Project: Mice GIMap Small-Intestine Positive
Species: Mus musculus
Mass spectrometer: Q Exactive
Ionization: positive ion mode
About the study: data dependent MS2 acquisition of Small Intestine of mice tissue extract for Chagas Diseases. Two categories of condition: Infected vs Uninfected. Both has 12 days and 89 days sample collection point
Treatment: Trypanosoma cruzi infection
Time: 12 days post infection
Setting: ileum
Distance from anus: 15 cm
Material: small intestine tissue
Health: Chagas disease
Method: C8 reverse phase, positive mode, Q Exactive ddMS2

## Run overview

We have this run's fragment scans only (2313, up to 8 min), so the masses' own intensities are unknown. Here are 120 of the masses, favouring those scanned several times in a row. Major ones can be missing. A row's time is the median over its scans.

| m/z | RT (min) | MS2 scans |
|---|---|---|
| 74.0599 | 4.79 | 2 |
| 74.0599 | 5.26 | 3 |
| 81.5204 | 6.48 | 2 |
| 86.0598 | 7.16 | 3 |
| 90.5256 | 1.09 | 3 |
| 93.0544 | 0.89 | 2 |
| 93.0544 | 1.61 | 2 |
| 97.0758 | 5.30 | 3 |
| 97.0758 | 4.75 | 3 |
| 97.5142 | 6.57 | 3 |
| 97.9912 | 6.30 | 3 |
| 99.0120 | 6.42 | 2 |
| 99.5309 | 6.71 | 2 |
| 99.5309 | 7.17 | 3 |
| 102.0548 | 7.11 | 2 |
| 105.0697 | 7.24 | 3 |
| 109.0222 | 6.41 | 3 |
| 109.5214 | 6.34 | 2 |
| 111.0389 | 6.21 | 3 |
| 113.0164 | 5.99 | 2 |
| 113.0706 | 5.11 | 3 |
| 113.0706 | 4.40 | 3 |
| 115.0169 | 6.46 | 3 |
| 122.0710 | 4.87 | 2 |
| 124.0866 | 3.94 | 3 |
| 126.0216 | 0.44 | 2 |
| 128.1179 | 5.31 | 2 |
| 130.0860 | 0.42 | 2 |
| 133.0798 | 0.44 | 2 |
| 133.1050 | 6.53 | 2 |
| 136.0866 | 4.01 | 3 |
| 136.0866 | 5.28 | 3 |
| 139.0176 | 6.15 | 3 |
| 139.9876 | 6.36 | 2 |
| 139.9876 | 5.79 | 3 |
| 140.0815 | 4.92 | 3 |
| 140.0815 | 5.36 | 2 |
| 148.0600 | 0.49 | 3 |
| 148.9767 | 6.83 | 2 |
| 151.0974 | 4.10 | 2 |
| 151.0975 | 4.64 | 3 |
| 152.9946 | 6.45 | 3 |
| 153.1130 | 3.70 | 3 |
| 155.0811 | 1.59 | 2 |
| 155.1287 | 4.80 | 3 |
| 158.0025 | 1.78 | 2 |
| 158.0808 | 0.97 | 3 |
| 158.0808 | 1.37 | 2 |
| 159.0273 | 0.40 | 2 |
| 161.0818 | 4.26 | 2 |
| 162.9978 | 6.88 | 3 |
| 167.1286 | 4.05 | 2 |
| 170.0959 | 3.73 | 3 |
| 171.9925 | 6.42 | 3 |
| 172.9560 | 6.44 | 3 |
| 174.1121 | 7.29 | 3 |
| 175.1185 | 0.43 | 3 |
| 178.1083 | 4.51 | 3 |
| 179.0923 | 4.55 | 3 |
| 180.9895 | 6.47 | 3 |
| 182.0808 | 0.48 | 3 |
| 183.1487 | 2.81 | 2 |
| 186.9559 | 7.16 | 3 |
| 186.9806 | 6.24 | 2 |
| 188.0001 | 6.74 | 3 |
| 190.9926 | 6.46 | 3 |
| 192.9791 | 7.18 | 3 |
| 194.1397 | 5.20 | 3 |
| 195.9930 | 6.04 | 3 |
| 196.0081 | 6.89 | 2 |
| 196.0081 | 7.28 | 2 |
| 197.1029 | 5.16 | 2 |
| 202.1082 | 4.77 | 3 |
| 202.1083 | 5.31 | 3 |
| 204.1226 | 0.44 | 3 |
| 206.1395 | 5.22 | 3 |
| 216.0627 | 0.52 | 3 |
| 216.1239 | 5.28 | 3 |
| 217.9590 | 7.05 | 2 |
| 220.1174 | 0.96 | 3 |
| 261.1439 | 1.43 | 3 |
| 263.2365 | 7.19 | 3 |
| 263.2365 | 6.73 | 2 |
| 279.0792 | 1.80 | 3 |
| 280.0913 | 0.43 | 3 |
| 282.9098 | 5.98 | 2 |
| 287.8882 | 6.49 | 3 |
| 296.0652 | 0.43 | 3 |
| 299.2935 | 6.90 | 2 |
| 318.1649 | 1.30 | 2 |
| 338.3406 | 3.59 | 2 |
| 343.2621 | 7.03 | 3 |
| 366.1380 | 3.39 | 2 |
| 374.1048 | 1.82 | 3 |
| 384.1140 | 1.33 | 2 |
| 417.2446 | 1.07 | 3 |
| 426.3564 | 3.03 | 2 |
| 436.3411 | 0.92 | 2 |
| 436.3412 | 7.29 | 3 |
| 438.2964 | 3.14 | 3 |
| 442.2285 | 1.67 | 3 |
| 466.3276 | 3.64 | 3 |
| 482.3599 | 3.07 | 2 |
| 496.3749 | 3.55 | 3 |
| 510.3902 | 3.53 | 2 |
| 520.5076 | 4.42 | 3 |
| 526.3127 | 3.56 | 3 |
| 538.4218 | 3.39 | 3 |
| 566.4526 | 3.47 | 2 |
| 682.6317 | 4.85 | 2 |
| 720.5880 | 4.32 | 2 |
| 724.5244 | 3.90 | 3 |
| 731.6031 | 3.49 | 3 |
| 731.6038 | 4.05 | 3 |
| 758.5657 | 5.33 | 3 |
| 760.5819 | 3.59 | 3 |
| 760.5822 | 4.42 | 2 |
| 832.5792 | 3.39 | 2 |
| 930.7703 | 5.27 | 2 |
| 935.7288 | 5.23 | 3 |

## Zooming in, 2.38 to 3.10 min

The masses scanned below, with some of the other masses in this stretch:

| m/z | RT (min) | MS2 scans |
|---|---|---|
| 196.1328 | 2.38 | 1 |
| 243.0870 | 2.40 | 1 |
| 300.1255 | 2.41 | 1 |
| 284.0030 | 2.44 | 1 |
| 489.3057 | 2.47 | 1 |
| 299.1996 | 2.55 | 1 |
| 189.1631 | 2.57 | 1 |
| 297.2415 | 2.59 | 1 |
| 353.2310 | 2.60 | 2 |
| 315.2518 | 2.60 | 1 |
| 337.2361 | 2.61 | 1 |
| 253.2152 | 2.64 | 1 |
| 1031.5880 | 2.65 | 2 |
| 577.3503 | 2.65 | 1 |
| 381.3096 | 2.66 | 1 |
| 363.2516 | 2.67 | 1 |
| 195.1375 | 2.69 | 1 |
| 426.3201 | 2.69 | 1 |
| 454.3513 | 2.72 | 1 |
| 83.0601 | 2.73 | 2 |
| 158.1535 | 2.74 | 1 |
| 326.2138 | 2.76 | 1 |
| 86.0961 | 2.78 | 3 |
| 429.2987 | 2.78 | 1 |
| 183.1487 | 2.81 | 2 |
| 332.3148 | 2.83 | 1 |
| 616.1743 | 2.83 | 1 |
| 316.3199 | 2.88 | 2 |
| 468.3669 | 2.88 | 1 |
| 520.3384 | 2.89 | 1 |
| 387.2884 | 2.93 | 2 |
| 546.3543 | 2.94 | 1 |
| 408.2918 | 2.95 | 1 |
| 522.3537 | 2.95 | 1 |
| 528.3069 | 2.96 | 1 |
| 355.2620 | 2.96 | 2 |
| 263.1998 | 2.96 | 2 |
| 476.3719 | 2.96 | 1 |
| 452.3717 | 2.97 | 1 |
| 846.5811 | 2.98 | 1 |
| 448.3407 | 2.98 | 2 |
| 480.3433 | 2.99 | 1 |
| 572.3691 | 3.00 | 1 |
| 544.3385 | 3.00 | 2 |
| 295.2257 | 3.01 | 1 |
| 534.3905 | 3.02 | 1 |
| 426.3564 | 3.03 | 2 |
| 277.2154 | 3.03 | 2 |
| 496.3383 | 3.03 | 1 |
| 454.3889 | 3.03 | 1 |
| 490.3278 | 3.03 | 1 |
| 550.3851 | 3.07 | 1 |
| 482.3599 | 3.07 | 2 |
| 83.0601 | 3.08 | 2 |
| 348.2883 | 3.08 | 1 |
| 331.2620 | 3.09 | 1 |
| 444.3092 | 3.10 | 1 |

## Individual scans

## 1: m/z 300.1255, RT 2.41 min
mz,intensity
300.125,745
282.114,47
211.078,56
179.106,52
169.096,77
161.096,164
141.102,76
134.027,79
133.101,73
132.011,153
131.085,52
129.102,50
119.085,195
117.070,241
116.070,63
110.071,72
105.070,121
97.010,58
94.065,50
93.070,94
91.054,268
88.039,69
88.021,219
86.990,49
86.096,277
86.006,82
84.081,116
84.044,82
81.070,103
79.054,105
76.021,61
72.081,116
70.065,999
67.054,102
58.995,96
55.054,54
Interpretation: C14H22NO4S+ fits the precursor's mass; [M+H]+ of C14H21NO4S. Structure not assigned.
Peak formulas, by exact mass:
  55.054 C4H7+
  58.995 C2H3S+
  67.054 C5H7+
  70.065 C4H8N+
  72.081 C4H10N+
  76.021 C2H6NS+
  79.054 C6H7+
  81.070 C6H9+
  84.044 C4H6NO+
  84.081 C5H10N+
  86.006 C3H4NS+
  86.096 C5H12N+
  86.990 C3H3OS+
  88.021 C3H6NS+
  88.039 C3H6NO2+
  91.054 C7H7+
  93.070 C7H9+
  94.065 C6H8N+
  97.010 C5H5S+
  105.070 C8H9+
  116.070 C5H10NO2+
  117.070 C9H9+
  119.085 C9H11+
  131.085 C10H11+
  132.011 C4H6NO2S+
  133.101 C10H13+
  134.027 C4H8NO2S+
  161.096 C11H13O+
  179.106 C11H15O2+
  211.078 C11H15O2S+
  282.114 C14H20NO3S+
  300.125 C14H22NO4S+ (precursor)

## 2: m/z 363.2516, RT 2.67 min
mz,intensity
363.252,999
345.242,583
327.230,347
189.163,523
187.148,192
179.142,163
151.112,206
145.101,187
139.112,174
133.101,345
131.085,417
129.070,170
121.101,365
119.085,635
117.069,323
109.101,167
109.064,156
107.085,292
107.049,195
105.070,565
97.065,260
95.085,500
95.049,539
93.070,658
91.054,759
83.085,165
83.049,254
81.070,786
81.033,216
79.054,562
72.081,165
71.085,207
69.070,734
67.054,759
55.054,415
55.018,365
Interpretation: Composition C22H35O4+; not identified further. Confidence 1.00.
Peak formulas, by exact mass:
  55.018 C3H3O+
  55.054 C4H7+
  67.054 C5H7+
  69.070 C5H9+
  71.085 C5H11+
  79.054 C6H7+
  81.033 C5H5O+
  81.070 C6H9+
  83.049 C5H7O+
  83.085 C6H11+
  91.054 C7H7+
  93.070 C7H9+
  95.049 C6H7O+
  95.085 C7H11+
  97.065 C6H9O+
  105.070 C8H9+
  107.049 C7H7O+
  107.085 C8H11+
  109.064 C7H9O+
  109.101 C8H13+
  117.069 C9H9+
  119.085 C9H11+
  121.101 C9H13+
  129.070 C10H9+
  131.085 C10H11+
  133.101 C10H13+
  139.112 C9H15O+
  145.101 C11H13+
  151.112 C10H15O+
  179.142 C12H19O+
  187.148 C14H19+
  189.163 C14H21+
  327.230 C22H31O2+
  345.242 C22H33O3+
  363.252 C22H35O4+ (precursor)

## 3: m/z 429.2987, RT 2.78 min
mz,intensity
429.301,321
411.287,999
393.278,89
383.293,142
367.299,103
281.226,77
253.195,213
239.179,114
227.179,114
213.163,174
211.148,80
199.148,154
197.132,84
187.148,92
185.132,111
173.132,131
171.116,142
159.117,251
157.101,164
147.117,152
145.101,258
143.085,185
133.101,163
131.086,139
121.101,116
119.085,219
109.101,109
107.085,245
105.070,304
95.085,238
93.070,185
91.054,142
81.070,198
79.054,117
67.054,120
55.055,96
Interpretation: Composition C27H41O4+; not identified further. Confidence 1.00.
Peak formulas, by exact mass:
  55.055 C4H7+
  67.054 C5H7+
  79.054 C6H7+
  81.070 C6H9+
  91.054 C7H7+
  93.070 C7H9+
  95.085 C7H11+
  105.070 C8H9+
  107.085 C8H11+
  109.101 C8H13+
  119.085 C9H11+
  121.101 C9H13+
  131.086 C10H11+
  133.101 C10H13+
  143.085 C11H11+
  145.101 C11H13+
  147.117 C11H15+
  157.101 C12H13+
  159.117 C12H15+
  171.116 C13H15+
  173.132 C13H17+
  185.132 C14H17+
  187.148 C14H19+
  197.132 C15H17+
  199.148 C15H19+
  211.148 C16H19+
  213.163 C16H21+
  227.179 C17H23+
  239.179 C18H23+
  253.195 C19H25+
  281.226 C21H29+
  367.299 C26H39O+
  383.293 C26H39O2+
  393.278 C27H37O2+
  411.287 C27H39O3+
  429.301 C27H41O4+ (precursor)

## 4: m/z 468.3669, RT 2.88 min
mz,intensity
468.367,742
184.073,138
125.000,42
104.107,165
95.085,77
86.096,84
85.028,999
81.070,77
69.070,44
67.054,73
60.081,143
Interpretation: Level 3: CAR 20:2;O | C27H49NO5 | [M+H]+. Only the carbons, unsaturation and extra oxygens of the chain are known.
Peak formulas, by exact mass:
  60.081 C3H10N+
  67.054 C5H7+
  69.070 C5H9+
  81.070 C6H9+
  85.028 C4H5O2+
  86.096 C5H12N+
  95.085 C7H11+
  104.107 C5H14NO+
  468.367 C27H50NO5+ (precursor)

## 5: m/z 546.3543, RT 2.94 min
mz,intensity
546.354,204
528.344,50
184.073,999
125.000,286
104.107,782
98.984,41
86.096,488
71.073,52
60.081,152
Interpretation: Lipid: LPC 20:3 (C28H52NO7P, [M+H]+). Double-bond position and branching are not determined.
Peak formulas, by exact mass:
  60.081 C3H10N+
  86.096 C5H12N+
  98.984 H4O4P+
  104.107 C5H14NO+
  125.000 C2H6O4P+
  184.073 C5H15NO4P+
  528.344 C28H51NO6P+
  546.354 C28H53NO7P+ (precursor)

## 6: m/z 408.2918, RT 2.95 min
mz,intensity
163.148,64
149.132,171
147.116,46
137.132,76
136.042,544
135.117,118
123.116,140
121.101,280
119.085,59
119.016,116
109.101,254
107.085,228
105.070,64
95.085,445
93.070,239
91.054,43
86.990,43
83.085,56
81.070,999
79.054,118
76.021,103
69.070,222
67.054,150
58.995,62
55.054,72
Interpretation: C24H42NO2S+; most likely C24H41NO2S as [M+H]+. No structure assigned. Confidence 0.97.
Peak formulas, by exact mass:
  55.054 C4H7+
  58.995 C2H3S+
  67.054 C5H7+
  69.070 C5H9+
  76.021 C2H6NS+
  79.054 C6H7+
  81.070 C6H9+
  83.085 C6H11+
  86.990 C3H3OS+
  91.054 C7H7+
  93.070 C7H9+
  95.085 C7H11+
  105.070 C8H9+
  107.085 C8H11+
  109.101 C8H13+
  119.016 C4H7O2S+
  119.085 C9H11+
  121.101 C9H13+
  123.116 C9H15+
  135.117 C10H15+
  136.042 C4H10NO2S+
  137.132 C10H17+
  147.116 C11H15+
  149.132 C11H17+
  163.148 C12H19+
Possible structures for C24H41NO2S [M+H]+ (probability):
  0.37 COC(=O)C(N)CSCC=C(C)CCC=C(C)CCC=C(C)CCC=C(C)C
  0.04 COC(=O)C(CS)NCC=C(C)CCC=C(C)CCC=C(C)CCC=C(C)C
  0.03 COC(=O)C(N)CSC(C=C(C)CCC=C(C)C)CC=C(C)CCC=C(C)C
  0.56 none of these

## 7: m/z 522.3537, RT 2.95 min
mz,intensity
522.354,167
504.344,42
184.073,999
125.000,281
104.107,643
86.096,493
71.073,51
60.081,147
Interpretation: LPC 18:1, C26H52NO7P, [M+H]+; lysophosphatidylcholine by its class-specific fragments.
Peak formulas, by exact mass:
  60.081 C3H10N+
  86.096 C5H12N+
  104.107 C5H14NO+
  125.000 C2H6O4P+
  184.073 C5H15NO4P+
  504.344 C26H51NO6P+
  522.354 C26H53NO7P+ (precursor)

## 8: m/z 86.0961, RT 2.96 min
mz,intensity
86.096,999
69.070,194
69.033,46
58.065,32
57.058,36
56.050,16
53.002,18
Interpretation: Composition C5H12N+; not identified further. Possibly formed in the source. Confidence 1.00.
Peak formulas, by exact mass:
  56.050 C3H6N+
  58.065 C3H8N+
  69.070 C5H9+
  86.096 C5H12N+ (precursor)

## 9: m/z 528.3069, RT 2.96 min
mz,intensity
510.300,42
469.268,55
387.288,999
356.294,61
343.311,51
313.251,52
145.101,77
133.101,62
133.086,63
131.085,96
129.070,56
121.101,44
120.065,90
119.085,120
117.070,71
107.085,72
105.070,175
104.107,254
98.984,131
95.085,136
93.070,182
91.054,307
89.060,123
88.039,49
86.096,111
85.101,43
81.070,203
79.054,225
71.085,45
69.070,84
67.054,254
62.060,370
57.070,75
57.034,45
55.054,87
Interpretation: [M+H]+ of LPE 22:5, C27H46NO7P (rule-based lipid annotation). Double-bond position and branching are not determined.
Peak formulas, by exact mass:
  55.054 C4H7+
  57.034 C3H5O+
  57.070 C4H9+
  62.060 C2H8NO+
  67.054 C5H7+
  69.070 C5H9+
  71.085 C5H11+
  79.054 C6H7+
  81.070 C6H9+
  85.101 C6H13+
  88.039 C3H6NO2+
  91.054 C7H7+
  93.070 C7H9+
  95.085 C7H11+
  98.984 H4O4P+
  105.070 C8H9+
  107.085 C8H11+
  117.070 C9H9+
  119.085 C9H11+
  120.065 C4H10NO3+
  121.101 C9H13+
  129.070 C10H9+
  131.085 C10H11+
  133.101 C10H13+
  145.101 C11H13+
  313.251 C22H33O+
  356.294 C24H38NO+
  387.288 C25H39O3+

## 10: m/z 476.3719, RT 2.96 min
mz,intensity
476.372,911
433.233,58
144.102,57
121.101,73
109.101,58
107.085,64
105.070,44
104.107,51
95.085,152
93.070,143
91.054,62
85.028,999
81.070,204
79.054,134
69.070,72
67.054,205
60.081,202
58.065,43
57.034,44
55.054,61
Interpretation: Composition C29H50NO4+; not identified further. Confidence 1.00.
Peak formulas, by exact mass:
  55.054 C4H7+
  57.034 C3H5O+
  58.065 C3H8N+
  60.081 C3H10N+
  67.054 C5H7+
  69.070 C5H9+
  79.054 C6H7+
  81.070 C6H9+
  85.028 C4H5O2+
  91.054 C7H7+
  93.070 C7H9+
  95.085 C7H11+
  104.107 C5H14NO+
  105.070 C8H9+
  107.085 C8H11+
  109.101 C8H13+
  121.101 C9H13+
  144.102 C7H14NO2+
  476.372 C29H50NO4+ (precursor)

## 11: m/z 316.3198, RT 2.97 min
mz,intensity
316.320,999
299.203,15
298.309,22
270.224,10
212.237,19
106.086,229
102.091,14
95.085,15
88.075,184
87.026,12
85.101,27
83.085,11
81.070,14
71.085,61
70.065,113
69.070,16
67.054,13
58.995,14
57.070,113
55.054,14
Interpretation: Composition C19H42NO2+; not identified further. Confidence 1.00.
Peak formulas, by exact mass:
  55.054 C4H7+
  57.070 C4H9+
  67.054 C5H7+
  69.070 C5H9+
  71.085 C5H11+
  81.070 C6H9+
  83.085 C6H11+
  85.101 C6H13+
  95.085 C7H11+
  212.237 C14H30N+
  298.309 C19H40NO+
  316.320 C19H42NO2+ (precursor)

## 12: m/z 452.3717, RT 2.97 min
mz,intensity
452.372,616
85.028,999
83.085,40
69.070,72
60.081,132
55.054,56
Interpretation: Composition C27H50NO4+; not identified further. Confidence 1.00. Likely class: Fatty Acyls.
Peak formulas, by exact mass:
  55.054 C4H7+
  60.081 C3H10N+
  69.070 C5H9+
  83.085 C6H11+
  85.028 C4H5O2+
  452.372 C27H50NO4+ (precursor)

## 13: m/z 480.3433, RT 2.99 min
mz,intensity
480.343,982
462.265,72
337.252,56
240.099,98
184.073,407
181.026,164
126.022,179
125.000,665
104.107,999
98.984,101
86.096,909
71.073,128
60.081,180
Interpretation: Composition C24H51NO6P+; not identified further. Confidence 1.00. Likely class: Glycerophospholipids.
Peak formulas, by exact mass:
  60.081 C3H10N+
  86.096 C5H12N+
  98.984 H4O4P+
  104.107 C5H14NO+
  125.000 C2H6O4P+
  181.026 C5H10O5P+
  184.073 C5H15NO4P+
  240.099 C8H19NO5P+
  480.343 C24H51NO6P+ (precursor)

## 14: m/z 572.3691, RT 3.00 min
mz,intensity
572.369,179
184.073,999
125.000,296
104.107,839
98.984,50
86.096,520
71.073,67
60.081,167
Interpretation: Composition C28H56NNaO7P+; not identified further. Another ion of the same compound would help confirm this. Confidence 0.95.
Peak formulas, by exact mass:
  60.081 C3H10N+
  86.096 C5H12N+
  104.107 C5H14NO+
  572.369 C28H56NNaO7P+ (precursor)

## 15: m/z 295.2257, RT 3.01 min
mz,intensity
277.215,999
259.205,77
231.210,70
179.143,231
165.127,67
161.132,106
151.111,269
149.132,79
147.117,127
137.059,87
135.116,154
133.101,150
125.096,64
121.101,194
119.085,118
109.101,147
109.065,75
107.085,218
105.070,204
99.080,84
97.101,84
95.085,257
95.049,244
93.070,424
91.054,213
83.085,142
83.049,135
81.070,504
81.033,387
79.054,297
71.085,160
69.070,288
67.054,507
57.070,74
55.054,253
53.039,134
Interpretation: Composition C18H31O3+; not identified further. Confidence 1.00.
Peak formulas, by exact mass:
  53.039 C4H5+
  55.054 C4H7+
  57.070 C4H9+
  67.054 C5H7+
  69.070 C5H9+
  71.085 C5H11+
  79.054 C6H7+
  81.033 C5H5O+
  81.070 C6H9+
  83.049 C5H7O+
  83.085 C6H11+
  91.054 C7H7+
  93.070 C7H9+
  95.049 C6H7O+
  95.085 C7H11+
  97.101 C7H13+
  99.080 C6H11O+
  105.070 C8H9+
  107.085 C8H11+
  109.065 C7H9O+
  109.101 C8H13+
  119.085 C9H11+
  121.101 C9H13+
  125.096 C8H13O+
  133.101 C10H13+
  135.116 C10H15+
  137.059 C8H9O2+
  147.117 C11H15+
  149.132 C11H17+
  151.111 C10H15O+
  161.132 C12H17+
  165.127 C11H17O+
  179.143 C12H19O+
  231.210 C17H27+
  259.205 C18H27O+
  277.215 C18H29O2+

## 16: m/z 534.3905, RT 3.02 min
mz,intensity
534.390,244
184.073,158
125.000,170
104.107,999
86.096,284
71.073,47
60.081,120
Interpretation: Composition C28H57NO6P+; not identified further. Confidence 0.99. Likely class: Glycerophospholipids.
Peak formulas, by exact mass:
  60.081 C3H10N+
  86.096 C5H12N+
  104.107 C5H14NO+
  125.000 C2H6O4P+
  184.073 C5H15NO4P+
  534.390 C28H57NO6P+ (precursor)

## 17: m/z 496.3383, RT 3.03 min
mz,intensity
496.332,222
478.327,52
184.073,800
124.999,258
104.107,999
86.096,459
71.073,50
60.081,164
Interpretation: Lipid: LPC 16:0 (C24H50NO7P, [M+H]+).
Peak formulas, by exact mass:
  60.081 C3H10N+
  86.096 C5H12N+
  104.107 C5H14NO+
  124.999 C2H6O4P+
  184.073 C5H15NO4P+
  478.327 C24H49NO6P+

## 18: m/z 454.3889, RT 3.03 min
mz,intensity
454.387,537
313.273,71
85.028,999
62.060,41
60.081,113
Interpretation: acylcarnitine; CAR 20:1; C27H51NO4; [M+H]+. The chain is known only by its carbons and double bonds.
Peak formulas, by exact mass:
  60.081 C3H10N+
  62.060 C2H8NO+
  85.028 C4H5O2+
  313.273 C19H37O3+
  454.387 C27H52NO4+ (precursor)

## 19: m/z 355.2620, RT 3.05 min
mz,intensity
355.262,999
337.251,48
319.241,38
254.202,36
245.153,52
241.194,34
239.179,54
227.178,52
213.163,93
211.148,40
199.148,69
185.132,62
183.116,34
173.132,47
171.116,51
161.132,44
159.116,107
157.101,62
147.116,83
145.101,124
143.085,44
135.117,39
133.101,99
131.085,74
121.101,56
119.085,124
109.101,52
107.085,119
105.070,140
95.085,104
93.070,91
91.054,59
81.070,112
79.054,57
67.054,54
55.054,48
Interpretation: Composition C24H35O2+; not identified further. Confidence 1.00.
Peak formulas, by exact mass:
  55.054 C4H7+
  67.054 C5H7+
  79.054 C6H7+
  81.070 C6H9+
  91.054 C7H7+
  93.070 C7H9+
  95.085 C7H11+
  105.070 C8H9+
  107.085 C8H11+
  109.101 C8H13+
  119.085 C9H11+
  121.101 C9H13+
  131.085 C10H11+
  133.101 C10H13+
  135.117 C10H15+
  143.085 C11H11+
  145.101 C11H13+
  147.116 C11H15+
  157.101 C12H13+
  159.116 C12H15+
  161.132 C12H17+
  171.116 C13H15+
  173.132 C13H17+
  183.116 C14H15+
  185.132 C14H17+
  199.148 C15H19+
  211.148 C16H19+
  213.163 C16H21+
  227.178 C17H23+
  239.179 C18H23+
  241.194 C18H25+
  245.153 C16H21O2+
  254.202 C19H26+•
  319.241 C24H31+
  337.251 C24H33O+
  355.262 C24H35O2+ (precursor)

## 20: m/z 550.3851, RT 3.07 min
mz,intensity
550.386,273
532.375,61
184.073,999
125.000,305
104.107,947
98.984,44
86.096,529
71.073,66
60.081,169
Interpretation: Level 3: LPC 20:1 | C28H56NO7P | [M+H]+.
Peak formulas, by exact mass:
  60.081 C3H10N+
  86.096 C5H12N+
  98.984 H4O4P+
  104.107 C5H14NO+
  125.000 C2H6O4P+
  184.073 C5H15NO4P+
  532.375 C28H55NO6P+
  550.386 C28H57NO7P+ (precursor)

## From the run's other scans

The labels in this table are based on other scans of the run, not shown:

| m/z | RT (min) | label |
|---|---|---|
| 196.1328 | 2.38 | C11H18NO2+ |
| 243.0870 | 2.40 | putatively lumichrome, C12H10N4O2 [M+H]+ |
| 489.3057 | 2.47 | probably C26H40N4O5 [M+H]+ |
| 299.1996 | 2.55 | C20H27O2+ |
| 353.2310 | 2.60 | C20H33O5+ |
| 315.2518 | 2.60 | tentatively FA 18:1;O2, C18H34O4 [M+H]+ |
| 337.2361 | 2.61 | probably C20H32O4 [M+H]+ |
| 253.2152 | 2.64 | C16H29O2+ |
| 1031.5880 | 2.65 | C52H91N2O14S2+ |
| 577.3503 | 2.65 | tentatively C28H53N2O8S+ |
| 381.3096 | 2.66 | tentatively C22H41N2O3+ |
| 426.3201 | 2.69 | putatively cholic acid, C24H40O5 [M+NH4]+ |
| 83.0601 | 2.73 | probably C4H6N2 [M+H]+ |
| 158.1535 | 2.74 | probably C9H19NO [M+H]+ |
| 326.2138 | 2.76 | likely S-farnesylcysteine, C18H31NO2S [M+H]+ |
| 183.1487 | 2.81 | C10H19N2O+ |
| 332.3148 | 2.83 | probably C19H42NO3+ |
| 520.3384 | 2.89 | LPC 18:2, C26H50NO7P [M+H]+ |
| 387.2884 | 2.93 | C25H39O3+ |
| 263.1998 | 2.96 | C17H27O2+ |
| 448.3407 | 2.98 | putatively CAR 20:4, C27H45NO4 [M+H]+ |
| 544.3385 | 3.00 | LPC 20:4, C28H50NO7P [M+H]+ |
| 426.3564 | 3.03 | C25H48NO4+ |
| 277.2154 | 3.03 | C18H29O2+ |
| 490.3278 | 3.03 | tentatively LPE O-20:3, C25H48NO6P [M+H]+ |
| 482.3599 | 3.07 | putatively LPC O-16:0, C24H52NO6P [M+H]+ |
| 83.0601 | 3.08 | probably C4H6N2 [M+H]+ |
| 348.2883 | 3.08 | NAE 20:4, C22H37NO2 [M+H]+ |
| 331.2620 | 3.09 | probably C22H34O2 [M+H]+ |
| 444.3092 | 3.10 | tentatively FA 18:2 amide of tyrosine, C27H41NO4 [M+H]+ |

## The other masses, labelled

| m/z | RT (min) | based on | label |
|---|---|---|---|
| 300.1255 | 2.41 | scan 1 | probably C14H21NO4S [M+H]+ |
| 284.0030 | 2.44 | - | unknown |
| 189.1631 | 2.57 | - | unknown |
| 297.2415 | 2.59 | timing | probably [M+H-H2O]+ of the molecule that gives 315.2518 (tentatively FA 18:1;O2) |
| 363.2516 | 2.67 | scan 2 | C22H35O4+ |
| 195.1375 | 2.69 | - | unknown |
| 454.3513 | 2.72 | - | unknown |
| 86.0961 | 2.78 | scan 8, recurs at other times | C5H12N+ (perhaps background, or a peak's tail) |
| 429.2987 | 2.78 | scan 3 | C27H41O4+ |
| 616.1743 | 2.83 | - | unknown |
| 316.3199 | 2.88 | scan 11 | C19H42NO2+ |
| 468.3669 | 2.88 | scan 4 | CAR 20:2;O, C27H49NO5 [M+H]+ |
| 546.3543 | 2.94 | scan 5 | LPC 20:3, C28H52NO7P [M+H]+ |
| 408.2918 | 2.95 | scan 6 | probably C24H41NO2S [M+H]+ |
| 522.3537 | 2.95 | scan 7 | LPC 18:1, C26H52NO7P [M+H]+ |
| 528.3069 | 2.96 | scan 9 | LPE 22:5, C27H46NO7P [M+H]+ |
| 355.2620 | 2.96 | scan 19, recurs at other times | C24H35O2+ (perhaps background, or a peak's tail) |
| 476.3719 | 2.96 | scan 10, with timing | C29H50NO4+, though it may just be [M+Na]+ of the molecule that gives 454.3889 (CAR 20:1) |
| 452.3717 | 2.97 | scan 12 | C27H50NO4+ |
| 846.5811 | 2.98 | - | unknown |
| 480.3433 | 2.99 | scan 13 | C24H51NO6P+ |
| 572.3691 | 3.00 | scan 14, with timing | probably [M+Na]+ of the molecule that gives 550.3851 (LPC 20:1) |
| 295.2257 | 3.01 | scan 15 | C18H31O3+ |
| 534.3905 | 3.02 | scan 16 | C28H57NO6P+ |
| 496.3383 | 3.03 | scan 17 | LPC 16:0, C24H50NO7P [M+H]+ |
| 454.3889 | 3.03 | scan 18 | CAR 20:1, C27H51NO4 [M+H]+ |
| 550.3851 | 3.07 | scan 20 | LPC 20:1, C28H56NO7P [M+H]+ |

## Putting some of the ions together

- At 2.60 min, 2 masses probably come from one molecule, tentatively FA 18:1;O2 (C18H34O4): 315.2518 [M+H]+ and 297.2415 [M+H-H2O]+.
- At 3.07 min, 2 masses probably come from one molecule, LPC 20:1 (C28H56NO7P): 550.3851 [M+H]+ and 572.3691 [M+Na]+.